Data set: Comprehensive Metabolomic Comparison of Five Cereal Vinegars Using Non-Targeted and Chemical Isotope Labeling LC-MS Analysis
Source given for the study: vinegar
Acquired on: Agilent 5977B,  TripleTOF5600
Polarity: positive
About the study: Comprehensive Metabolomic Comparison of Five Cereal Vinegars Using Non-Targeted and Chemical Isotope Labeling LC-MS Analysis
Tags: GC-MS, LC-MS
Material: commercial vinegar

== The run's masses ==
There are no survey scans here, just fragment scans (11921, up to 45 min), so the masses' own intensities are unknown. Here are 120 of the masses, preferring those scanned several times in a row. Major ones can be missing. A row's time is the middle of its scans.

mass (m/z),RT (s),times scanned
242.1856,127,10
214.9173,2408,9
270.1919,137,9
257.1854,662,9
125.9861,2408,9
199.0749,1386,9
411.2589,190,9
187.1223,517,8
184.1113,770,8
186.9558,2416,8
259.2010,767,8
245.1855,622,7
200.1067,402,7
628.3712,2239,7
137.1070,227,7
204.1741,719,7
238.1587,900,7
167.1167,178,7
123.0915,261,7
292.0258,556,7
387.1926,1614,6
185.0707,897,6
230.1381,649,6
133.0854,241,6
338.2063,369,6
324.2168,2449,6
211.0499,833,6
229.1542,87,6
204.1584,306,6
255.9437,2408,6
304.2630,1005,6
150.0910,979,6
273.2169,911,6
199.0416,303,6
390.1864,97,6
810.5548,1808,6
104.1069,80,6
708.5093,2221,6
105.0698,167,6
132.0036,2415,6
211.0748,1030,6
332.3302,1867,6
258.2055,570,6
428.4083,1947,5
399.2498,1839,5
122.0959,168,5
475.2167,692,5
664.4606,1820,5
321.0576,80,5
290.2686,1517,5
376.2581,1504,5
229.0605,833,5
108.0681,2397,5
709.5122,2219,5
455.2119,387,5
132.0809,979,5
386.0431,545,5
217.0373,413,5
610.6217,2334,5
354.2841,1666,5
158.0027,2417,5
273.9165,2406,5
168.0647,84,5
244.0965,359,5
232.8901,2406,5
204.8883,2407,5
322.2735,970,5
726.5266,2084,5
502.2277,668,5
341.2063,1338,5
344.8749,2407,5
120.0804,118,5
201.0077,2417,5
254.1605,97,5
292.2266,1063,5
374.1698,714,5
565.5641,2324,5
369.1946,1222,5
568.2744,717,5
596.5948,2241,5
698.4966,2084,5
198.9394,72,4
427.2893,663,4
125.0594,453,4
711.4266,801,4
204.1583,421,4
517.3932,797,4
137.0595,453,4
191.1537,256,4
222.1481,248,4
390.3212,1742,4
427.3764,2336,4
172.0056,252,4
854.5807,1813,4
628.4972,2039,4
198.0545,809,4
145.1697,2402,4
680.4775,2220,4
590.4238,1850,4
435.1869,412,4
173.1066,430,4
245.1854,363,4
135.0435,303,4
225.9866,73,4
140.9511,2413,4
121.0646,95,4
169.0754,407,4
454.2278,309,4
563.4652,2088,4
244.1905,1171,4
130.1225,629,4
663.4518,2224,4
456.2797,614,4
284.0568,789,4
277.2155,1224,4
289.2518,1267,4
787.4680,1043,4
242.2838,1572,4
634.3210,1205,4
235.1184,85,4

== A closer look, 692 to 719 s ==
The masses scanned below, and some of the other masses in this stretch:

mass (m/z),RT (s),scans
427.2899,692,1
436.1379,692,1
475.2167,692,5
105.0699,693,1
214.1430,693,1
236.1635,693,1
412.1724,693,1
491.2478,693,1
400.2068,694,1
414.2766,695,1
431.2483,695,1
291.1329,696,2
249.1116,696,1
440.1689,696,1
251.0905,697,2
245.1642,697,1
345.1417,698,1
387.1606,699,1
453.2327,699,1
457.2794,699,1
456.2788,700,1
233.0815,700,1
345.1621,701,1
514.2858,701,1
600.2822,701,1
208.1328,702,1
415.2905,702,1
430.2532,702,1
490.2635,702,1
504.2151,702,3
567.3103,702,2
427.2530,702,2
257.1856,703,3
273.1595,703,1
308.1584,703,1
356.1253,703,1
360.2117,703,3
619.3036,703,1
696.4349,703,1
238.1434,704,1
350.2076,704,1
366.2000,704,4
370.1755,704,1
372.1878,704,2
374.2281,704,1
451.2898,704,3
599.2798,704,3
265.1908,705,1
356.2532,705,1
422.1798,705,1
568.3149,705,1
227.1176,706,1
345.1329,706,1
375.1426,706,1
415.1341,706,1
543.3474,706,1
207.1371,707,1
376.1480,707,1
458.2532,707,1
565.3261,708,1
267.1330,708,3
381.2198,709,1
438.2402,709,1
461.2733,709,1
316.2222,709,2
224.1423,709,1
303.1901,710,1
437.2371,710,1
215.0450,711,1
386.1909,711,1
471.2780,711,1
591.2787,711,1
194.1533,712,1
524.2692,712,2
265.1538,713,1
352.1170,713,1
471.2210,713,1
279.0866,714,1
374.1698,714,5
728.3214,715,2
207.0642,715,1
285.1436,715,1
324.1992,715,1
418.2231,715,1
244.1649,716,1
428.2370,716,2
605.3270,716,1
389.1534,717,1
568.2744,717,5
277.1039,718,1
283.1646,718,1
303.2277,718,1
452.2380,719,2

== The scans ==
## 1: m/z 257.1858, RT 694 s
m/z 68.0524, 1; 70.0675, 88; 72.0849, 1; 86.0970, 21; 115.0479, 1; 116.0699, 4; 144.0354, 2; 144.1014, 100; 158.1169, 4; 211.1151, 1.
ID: Likely formula C13H24N2O3 ([M+H]+, ion C13H25N2O3+). Confidence 0.99.
Ranked candidates for C13H24N2O3 [M+H]+: CCOC(=O)C1CCCN1C(=O)C(N)C(C)CC (45%); none of these (55%)
Peaks: m/z 144.1014 C7H14NO2+; m/z 86.0970 C5H12N+

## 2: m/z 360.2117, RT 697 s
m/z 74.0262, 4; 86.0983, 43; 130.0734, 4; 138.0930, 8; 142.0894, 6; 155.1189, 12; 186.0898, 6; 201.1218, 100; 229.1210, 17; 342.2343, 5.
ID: The ion is C16H30N3O6+. A better scan would help confirm this.

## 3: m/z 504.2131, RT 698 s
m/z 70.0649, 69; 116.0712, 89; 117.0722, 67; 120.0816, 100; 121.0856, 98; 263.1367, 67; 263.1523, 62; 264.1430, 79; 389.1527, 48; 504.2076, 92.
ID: Best ion formula, uncertain: C24H31N4O8+. What was isolated is the M+1 isotope of that ion. Confidence 0.69.

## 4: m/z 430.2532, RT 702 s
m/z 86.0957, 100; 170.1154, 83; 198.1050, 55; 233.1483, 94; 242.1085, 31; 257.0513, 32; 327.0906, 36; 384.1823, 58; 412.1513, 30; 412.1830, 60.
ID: Low-mass fragments fit 86.0957 C5H12N+. Possible markers: 86.0957 (leucine or isoleucine immonium).

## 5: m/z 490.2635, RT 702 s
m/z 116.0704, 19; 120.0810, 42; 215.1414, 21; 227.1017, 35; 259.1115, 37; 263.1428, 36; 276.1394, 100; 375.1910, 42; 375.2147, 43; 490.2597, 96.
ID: Low-mass fragments fit 120.0810 C8H10N+, 116.0704 C5H10NO2+. Possible markers: 120.0810 (phenylalanine immonium).

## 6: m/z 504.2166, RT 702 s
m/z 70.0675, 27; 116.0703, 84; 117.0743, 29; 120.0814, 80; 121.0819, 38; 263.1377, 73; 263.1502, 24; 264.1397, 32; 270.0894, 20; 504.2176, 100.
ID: Likely formula C24H30N4O8 ([M+H]+, ion C24H31N4O8+). What was isolated is the M+1 isotope of that ion. Confidence 0.82.

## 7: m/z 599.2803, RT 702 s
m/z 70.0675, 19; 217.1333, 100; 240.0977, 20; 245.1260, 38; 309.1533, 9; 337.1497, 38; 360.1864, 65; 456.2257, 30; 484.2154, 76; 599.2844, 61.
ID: Likely formula C29H38N6O8 ([M+H]+, ion C29H39N6O8+). Confidence 0.99.
Ranked candidates for C29H38N6O8 [M+H]+: NC(=O)CCC(NC(=O)C1CCC(=O)N1)C(=O)N1CCCC1C(=O)NC(Cc1ccccc1)C(=O)N1CCCC1C(=O)O (in silico) (18%); none of these (82%)
Peaks: m/z 599.2844 precursor; m/z 360.1864 C14H26N5O6+; m/z 337.1497 C15H21N4O5+; m/z 240.0977 C10H14N3O4+; m/z 217.1333 C13H17N2O+

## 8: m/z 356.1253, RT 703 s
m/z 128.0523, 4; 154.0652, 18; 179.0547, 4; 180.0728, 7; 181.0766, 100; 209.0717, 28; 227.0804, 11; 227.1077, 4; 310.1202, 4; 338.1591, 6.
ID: Tentative formulas, best first: C15H22N3O5S+ 0.33.

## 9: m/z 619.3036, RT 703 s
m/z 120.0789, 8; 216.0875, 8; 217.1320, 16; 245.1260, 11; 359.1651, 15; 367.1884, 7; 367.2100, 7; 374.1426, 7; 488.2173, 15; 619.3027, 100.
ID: Unassigned.

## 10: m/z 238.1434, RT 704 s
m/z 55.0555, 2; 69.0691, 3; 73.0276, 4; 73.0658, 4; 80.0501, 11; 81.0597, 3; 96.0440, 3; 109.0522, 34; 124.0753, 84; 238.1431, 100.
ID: Best ion formula, uncertain: C13H20NO3+. Confidence 0.79.
Peaks: m/z 238.1431 precursor; m/z 124.0753 C7H10NO+; m/z 109.0522 C6H7NO+•; m/z 80.0501 C5H6N+; m/z 73.0658 C4H9O+; m/z 73.0276 C3H5O2+

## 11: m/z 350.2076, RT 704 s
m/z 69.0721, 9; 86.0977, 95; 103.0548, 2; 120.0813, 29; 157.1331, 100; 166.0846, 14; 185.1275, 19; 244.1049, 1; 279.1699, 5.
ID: Likely formula C18H27N3O4 ([M+H]+, ion C18H28N3O4+). Confidence 0.99. Class: Polypeptides.
Ranked candidates for C18H27N3O4 [M+H]+: Ile-Ala-Phe, CCC(C)C(N)C(=O)NC(C)C(=O)NC(Cc1ccccc1)C(=O)O (61%); Leu-Ala-Phe, CC(C)CC(N)C(=O)NC(C)C(=O)NC(Cc1ccccc1)C(=O)O (6%); none of these (33%)
Peaks: m/z 279.1699 C15H23N2O3+ (loss of C3H5NO); m/z 185.1275 C9H17N2O2+; m/z 157.1331 C8H17N2O+; m/z 120.0813 C8H10N+

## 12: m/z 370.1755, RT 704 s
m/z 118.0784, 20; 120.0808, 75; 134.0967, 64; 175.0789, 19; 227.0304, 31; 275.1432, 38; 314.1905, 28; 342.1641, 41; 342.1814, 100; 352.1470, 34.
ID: Best ion formula, uncertain: C20H24N3O4+. Confidence 0.57.
Peaks: m/z 342.1814 C19H24N3O3+ (loss of CO); m/z 275.1432 C18H17N3+•; m/z 134.0967 C9H12N+; m/z 120.0808 C8H10N+; m/z 118.0784 C9H10+•

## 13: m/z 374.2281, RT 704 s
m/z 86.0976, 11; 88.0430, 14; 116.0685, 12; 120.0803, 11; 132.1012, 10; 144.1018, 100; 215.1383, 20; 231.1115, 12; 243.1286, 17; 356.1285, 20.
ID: Low-mass fragments fit 120.0803 C8H10N+, 86.0976 C5H12N+.

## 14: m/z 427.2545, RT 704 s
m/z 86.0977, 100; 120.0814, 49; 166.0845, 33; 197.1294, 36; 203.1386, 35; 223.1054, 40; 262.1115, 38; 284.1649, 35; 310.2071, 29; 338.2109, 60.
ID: Best ion formula, uncertain: C20H35N4O6+. Confidence 0.53.
Peaks: m/z 284.1649 C18H22NO2+; m/z 203.1386 C9H19N2O3+; m/z 197.1294 C10H17N2O2+; m/z 120.0814 C8H10N+

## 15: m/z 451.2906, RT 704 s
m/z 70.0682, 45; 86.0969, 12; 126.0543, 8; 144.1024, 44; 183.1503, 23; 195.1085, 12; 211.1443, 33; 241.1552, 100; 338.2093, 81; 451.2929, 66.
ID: Likely formula C23H38N4O5 ([M+H]+, ion C23H39N4O5+). Confidence 1.00.
Peaks: m/z 451.2929 precursor; m/z 241.1552 C12H21N2O3+; m/z 211.1443 C11H19N2O2+; m/z 195.1085 C5H15N4O4+; m/z 183.1503 C10H19N2O+; m/z 144.1024 C7H14NO2+; m/z 126.0543 C6H8NO2+; m/z 86.0969 C5H12N+

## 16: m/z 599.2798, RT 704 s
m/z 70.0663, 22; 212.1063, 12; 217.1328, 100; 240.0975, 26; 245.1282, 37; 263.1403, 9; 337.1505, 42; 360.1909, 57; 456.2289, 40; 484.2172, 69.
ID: Likely formula C29H38N6O8 ([M+H]+, ion C29H39N6O8+). Confidence 0.99.
Ranked candidates for C29H38N6O8 [M+H]+: NC(=O)CCC(NC(=O)C1CCC(=O)N1)C(=O)N1CCCC1C(=O)NC(Cc1ccccc1)C(=O)N1CCCC1C(=O)O (in silico) (18%); none of these (82%)
Peaks: m/z 484.2172 C24H30N5O6+; m/z 456.2289 C28H30N3O3+; m/z 360.1909 C19H26N3O4+; m/z 337.1505 C15H21N4O5+; m/z 263.1403 C14H19N2O3+; m/z 245.1282 C14H17N2O2+; m/z 240.0975 C10H14N3O4+; m/z 217.1328 C13H17N2O+; m/z 212.1063 C14H14NO+; m/z 70.0663 C4H8N+

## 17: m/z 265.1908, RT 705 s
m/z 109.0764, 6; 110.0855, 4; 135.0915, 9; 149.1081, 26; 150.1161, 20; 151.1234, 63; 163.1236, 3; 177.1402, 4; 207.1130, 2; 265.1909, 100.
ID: The ion is C15H25N2O2+. Confidence 1.00. Class: Carboxylic acids and derivatives.
Peaks: m/z 265.1909 precursor; m/z 163.1236 C10H15N2+; m/z 151.1234 C9H15N2+; m/z 150.1161 C9H14N2+•; m/z 149.1081 C9H13N2+; m/z 135.0915 C8H11N2+; m/z 109.0764 C6H9N2+

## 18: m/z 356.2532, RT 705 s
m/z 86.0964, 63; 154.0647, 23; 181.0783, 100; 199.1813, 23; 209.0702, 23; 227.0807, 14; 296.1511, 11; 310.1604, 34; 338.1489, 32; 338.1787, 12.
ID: Low-mass fragments fit 86.0964 C5H12N+. Possible markers: 86.0964 (leucine or isoleucine immonium).

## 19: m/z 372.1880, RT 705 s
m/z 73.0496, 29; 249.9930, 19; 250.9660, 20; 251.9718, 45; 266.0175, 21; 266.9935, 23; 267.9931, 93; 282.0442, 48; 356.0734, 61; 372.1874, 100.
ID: The ion is C18H27N3NaO4+. Another ion of the same compound would help confirm this. Some main peaks are unassigned, so the spectrum may be mixed.

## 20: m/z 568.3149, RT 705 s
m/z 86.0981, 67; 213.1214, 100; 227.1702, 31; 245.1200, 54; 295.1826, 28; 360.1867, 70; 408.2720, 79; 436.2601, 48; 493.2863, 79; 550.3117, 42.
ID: Mass differences fit C2H5NO2 to 493.2863.

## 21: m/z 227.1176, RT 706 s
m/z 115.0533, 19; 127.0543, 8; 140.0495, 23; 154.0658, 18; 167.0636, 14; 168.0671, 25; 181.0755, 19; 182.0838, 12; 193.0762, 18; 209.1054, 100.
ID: Mass differences fit C2H6O to 181.0755. Low-mass fragments fit 127.0543 C10H7+.

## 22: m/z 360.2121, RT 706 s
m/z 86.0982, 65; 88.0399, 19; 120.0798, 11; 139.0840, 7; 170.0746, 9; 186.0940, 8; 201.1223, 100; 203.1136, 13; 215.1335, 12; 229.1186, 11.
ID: Likely formula C16H29N3O6 ([M+H]+, ion C16H30N3O6+). A better scan would help confirm this. Confidence 0.78.
Peaks: m/z 229.1186 C10H17N2O4+; m/z 201.1223 C9H17N2O3+; m/z 120.0798 C8H10N+; m/z 88.0399 C3H6NO2+

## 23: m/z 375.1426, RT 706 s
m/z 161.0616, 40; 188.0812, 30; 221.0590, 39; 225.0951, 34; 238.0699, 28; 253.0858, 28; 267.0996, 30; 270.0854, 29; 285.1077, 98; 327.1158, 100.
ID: Unassigned.

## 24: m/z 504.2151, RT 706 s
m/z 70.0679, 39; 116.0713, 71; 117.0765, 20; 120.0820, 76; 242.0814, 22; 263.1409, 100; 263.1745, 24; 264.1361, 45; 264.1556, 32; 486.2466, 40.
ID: Low-mass fragments fit 120.0820 C8H10N+, 116.0713 C5H10NO2+. Possible markers: 120.0820 (phenylalanine immonium). Tentative formulas, best first: C25H34N3O6S+ 0.08.

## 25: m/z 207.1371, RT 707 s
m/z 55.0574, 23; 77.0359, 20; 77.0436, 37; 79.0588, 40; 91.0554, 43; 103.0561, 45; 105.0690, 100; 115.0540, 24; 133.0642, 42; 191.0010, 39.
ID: Likely formula C13H18O2 ([M+H]+, ion C13H19O2+).

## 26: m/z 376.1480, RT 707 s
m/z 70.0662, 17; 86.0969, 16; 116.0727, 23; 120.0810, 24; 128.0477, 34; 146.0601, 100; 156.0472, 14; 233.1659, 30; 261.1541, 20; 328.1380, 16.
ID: Low-mass fragments fit 120.0810 C8H10N+, 86.0969 C5H12N+, 70.0662 C4H8N+. Possible markers: 120.0810 (phenylalanine immonium), 86.0969 (leucine or isoleucine immonium), 70.0662 (proline immonium).

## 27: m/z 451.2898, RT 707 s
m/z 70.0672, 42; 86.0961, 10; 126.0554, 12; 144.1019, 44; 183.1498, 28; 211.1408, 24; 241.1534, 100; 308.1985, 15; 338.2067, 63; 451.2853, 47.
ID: Likely formula C23H38N4O5 ([M+H]+, ion C23H39N4O5+). Confidence 0.99.
Peaks: m/z 338.2067 C17H28N3O4+; m/z 241.1534 C12H21N2O3+; m/z 211.1408 C6H19N4O4+; m/z 183.1498 C10H19N2O+; m/z 144.1019 C7H14NO2+; m/z 126.0554 C6H8NO2+; m/z 86.0961 C5H12N+

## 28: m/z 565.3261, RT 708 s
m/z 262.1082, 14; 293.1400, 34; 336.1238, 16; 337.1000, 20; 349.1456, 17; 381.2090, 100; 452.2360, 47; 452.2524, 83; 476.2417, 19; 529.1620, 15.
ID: Likely formula C25H46N6O7 ([M+Na]+, ion C25H46N6NaO7+). Another ion of the same compound would help confirm this. Confidence 0.81.
Peaks: m/z 452.2360 C20H35N3NaO7+; m/z 337.1000 C13H18N2NaO7+

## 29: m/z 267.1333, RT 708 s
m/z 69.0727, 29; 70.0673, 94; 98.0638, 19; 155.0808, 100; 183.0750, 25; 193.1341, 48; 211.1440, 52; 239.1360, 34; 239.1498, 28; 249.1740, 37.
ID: Mass differences fit C2H2O3 to 193.1341.

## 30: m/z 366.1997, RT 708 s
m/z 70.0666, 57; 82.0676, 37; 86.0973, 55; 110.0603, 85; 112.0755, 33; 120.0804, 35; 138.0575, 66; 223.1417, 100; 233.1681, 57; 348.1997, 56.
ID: Best ion formula, uncertain: C18H28N3O5+. This spectrum alone may not be enough to confirm it. Confidence 0.63.
Ranked candidates for C18H27N3O5 [M+H]+: Leu-Ser-Phe, CC(C)CC(N)C(=O)NC(CO)C(=O)NC(Cc1ccccc1)C(=O)O (17%); Ile-Ser-Phe, CCC(C)C(N)C(=O)NC(CO)C(=O)NC(Cc1ccccc1)C(=O)O (6%); none of these (77%)
Peaks: m/z 120.0804 C8H10N+; m/z 112.0755 C6H10NO+; m/z 110.0603 C6H8NO+; m/z 86.0973 C5H12N+

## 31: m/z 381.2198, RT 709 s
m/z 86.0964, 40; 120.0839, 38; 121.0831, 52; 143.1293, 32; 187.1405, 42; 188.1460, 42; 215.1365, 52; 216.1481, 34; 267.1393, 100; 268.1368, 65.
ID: The ion is C19H30N3O5+. What was isolated is the M+1 isotope of that ion.

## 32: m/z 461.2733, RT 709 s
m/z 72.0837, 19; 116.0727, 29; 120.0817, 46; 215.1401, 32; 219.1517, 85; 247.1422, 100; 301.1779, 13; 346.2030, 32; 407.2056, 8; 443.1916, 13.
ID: Likely formula C24H36N4O5 ([M+H]+, ion C24H37N4O5+). Confidence 0.92.
Ranked candidates for C24H36N4O5 [M+H]+: CC(C)C(NC(=O)C(N)Cc1ccccc1)C(=O)NC(C(=O)N1CCCC1C(=O)O)C(C)C (in silico) (13%); CC(C)C(N)C(=O)NC(Cc1ccccc1)C(=O)NC(C(=O)N1CCCC1C(=O)O)C(C)C (in silico) (3%); none of these (84%)
Peaks: m/z 346.2030 C20H28NO4+; m/z 215.1401 C10H19N2O3+; m/z 120.0817 C8H10N+

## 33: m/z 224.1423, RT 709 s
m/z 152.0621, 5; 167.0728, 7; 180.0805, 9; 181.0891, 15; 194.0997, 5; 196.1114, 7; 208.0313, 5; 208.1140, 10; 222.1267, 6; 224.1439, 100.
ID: Likely formula C16H17N ([M+H]+, ion C16H18N+). Confidence 0.91.
Peaks: m/z 224.1439 precursor; m/z 196.1114 C14H14N+ (loss of C2H4); m/z 181.0891 C13H11N+•; m/z 180.0805 C13H10N+ (loss of C3H8); m/z 167.0728 C12H9N+•; m/z 152.0621 C12H8+•

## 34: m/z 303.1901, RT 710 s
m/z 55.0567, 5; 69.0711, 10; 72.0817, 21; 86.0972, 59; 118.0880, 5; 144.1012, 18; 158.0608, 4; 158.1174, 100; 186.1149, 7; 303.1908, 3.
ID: Likely formula C14H26N2O5 ([M+H]+, ion C14H27N2O5+). Confidence 0.98.
Peaks: m/z 303.1908 precursor; m/z 158.1174 C8H16NO2+; m/z 158.0608 C10H8NO+; m/z 144.1012 C7H14NO2+; m/z 86.0972 C5H12N+; m/z 72.0817 C4H10N+; m/z 69.0711 C5H9+

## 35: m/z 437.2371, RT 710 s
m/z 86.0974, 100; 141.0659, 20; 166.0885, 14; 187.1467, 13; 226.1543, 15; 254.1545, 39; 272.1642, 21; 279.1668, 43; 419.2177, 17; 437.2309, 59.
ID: Low-mass fragments fit 86.0974 C5H12N+. Possible markers: 86.0974 (leucine or isoleucine immonium).

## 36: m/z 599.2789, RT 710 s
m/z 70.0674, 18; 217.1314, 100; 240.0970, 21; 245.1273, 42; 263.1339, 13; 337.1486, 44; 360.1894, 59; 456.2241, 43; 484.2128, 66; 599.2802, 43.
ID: Likely formula C29H38N6O8 ([M+H]+, ion C29H39N6O8+). Confidence 1.00. Class: Polypeptides.
Ranked candidates for C29H38N6O8 [M+H]+: NC(=O)CCC(NC(=O)C1CCC(=O)N1)C(=O)N1CCCC1C(=O)NC(Cc1ccccc1)C(=O)N1CCCC1C(=O)O (in silico) (18%); none of these (82%)
Peaks: m/z 599.2802 precursor; m/z 456.2241 C23H30N5O5+; m/z 263.1339 C9H19N4O5+; m/z 240.0970 C10H14N3O4+

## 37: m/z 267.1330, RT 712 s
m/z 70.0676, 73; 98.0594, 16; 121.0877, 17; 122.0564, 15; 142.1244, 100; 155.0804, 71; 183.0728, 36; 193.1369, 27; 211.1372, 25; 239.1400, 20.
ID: Best ion formula, uncertain: C13H19N2O4+. Some main peaks are unassigned, so the spectrum may be mixed.

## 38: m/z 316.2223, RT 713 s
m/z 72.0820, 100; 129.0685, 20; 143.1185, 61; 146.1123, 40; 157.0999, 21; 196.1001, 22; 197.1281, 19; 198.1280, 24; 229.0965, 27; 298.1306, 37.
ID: Low-mass fragments fit 143.1185 C7H15N2O+.

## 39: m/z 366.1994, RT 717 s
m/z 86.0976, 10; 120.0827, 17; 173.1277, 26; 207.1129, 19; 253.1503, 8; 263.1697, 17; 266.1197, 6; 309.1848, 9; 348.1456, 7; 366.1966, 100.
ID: Low-mass fragments fit 86.0976 C5H12N+. Possible markers: 86.0976 (leucine or isoleucine immonium).

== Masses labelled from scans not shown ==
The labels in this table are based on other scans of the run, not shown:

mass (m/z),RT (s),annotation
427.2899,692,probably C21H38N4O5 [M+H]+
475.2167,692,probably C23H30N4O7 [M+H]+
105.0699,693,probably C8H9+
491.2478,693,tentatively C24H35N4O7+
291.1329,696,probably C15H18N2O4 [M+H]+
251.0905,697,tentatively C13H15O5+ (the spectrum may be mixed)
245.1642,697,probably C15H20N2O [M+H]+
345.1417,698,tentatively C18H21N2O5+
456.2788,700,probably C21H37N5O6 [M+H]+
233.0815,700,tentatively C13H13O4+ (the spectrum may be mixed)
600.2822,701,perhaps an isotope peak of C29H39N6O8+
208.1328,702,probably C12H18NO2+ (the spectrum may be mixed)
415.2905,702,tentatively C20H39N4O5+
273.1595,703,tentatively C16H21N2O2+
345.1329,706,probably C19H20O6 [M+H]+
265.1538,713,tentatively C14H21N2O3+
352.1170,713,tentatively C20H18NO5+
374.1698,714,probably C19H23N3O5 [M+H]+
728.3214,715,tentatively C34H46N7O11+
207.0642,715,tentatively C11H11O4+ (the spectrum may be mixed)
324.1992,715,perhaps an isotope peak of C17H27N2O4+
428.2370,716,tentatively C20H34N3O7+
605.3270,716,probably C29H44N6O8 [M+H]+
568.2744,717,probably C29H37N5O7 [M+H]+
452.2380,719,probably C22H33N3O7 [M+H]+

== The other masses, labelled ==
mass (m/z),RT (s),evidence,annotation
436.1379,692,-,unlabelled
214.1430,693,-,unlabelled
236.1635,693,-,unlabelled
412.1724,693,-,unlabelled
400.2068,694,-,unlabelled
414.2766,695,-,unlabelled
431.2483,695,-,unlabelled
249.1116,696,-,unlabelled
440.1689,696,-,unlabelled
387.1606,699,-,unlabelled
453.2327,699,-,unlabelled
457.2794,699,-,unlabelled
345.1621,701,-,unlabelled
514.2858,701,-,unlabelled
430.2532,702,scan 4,unlabelled
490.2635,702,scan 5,unlabelled
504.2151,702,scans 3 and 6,perhaps an isotope peak of C24H31N4O8+
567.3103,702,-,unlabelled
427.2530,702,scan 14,tentatively C20H35N4O6+
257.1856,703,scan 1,probably C13H24N2O3 [M+H]+
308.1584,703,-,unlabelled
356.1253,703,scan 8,unlabelled
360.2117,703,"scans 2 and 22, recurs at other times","probably C16H29N3O6 [M+H]+ (perhaps background, or a peak's tail)"
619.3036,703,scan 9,unlabelled
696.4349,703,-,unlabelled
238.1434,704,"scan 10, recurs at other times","tentatively C13H20NO3+ (perhaps background, or a peak's tail)"
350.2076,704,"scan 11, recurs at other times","probably C18H27N3O4 [M+H]+ (perhaps background, or a peak's tail)"
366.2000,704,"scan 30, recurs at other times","tentatively C18H28N3O5+ (perhaps background, or a peak's tail)"
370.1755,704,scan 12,tentatively C20H24N3O4+
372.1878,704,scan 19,probably C18H27N3NaO4+ (the spectrum may be mixed)
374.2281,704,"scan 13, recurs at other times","unlabelled (perhaps background, or a peak's tail)"
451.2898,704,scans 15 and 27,probably C23H38N4O5 [M+H]+
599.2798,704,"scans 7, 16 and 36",probably C29H38N6O8 [M+H]+
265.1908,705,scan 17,C15H25N2O2+
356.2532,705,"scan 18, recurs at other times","unlabelled (perhaps background, or a peak's tail)"
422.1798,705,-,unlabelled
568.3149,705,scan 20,unlabelled
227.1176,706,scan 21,unlabelled
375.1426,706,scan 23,unlabelled
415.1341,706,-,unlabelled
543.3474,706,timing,probably [M+H]+ of the molecule that gives 565.3261 (C25H46N6O7)
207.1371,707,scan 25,probably C13H18O2 [M+H]+
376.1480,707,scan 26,unlabelled
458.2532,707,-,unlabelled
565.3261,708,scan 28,probably C25H46N6O7 [M+Na]+
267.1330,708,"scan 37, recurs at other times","tentatively C13H19N2O4+ (the spectrum may be mixed) (perhaps background, or a peak's tail)"
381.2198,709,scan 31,perhaps an isotope peak of C19H30N3O5+
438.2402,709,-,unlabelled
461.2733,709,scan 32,probably C24H36N4O5 [M+H]+
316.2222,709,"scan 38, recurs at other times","unlabelled (perhaps background, or a peak's tail)"
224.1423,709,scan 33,probably C16H17N [M+H]+
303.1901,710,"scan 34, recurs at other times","probably C14H26N2O5 [M+H]+ (perhaps background, or a peak's tail)"
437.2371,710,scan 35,unlabelled
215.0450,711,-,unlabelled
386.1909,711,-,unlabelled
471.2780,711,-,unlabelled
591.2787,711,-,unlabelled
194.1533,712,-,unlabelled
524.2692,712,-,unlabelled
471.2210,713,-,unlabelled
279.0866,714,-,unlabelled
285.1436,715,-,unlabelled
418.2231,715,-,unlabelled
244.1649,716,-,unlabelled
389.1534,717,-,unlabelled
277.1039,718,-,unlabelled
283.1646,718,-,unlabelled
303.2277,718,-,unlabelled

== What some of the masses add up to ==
- At 708 s, 2 masses probably come from one molecule, C25H46N6O7: 565.3261 [M+Na]+ and 543.3474 [M+H]+.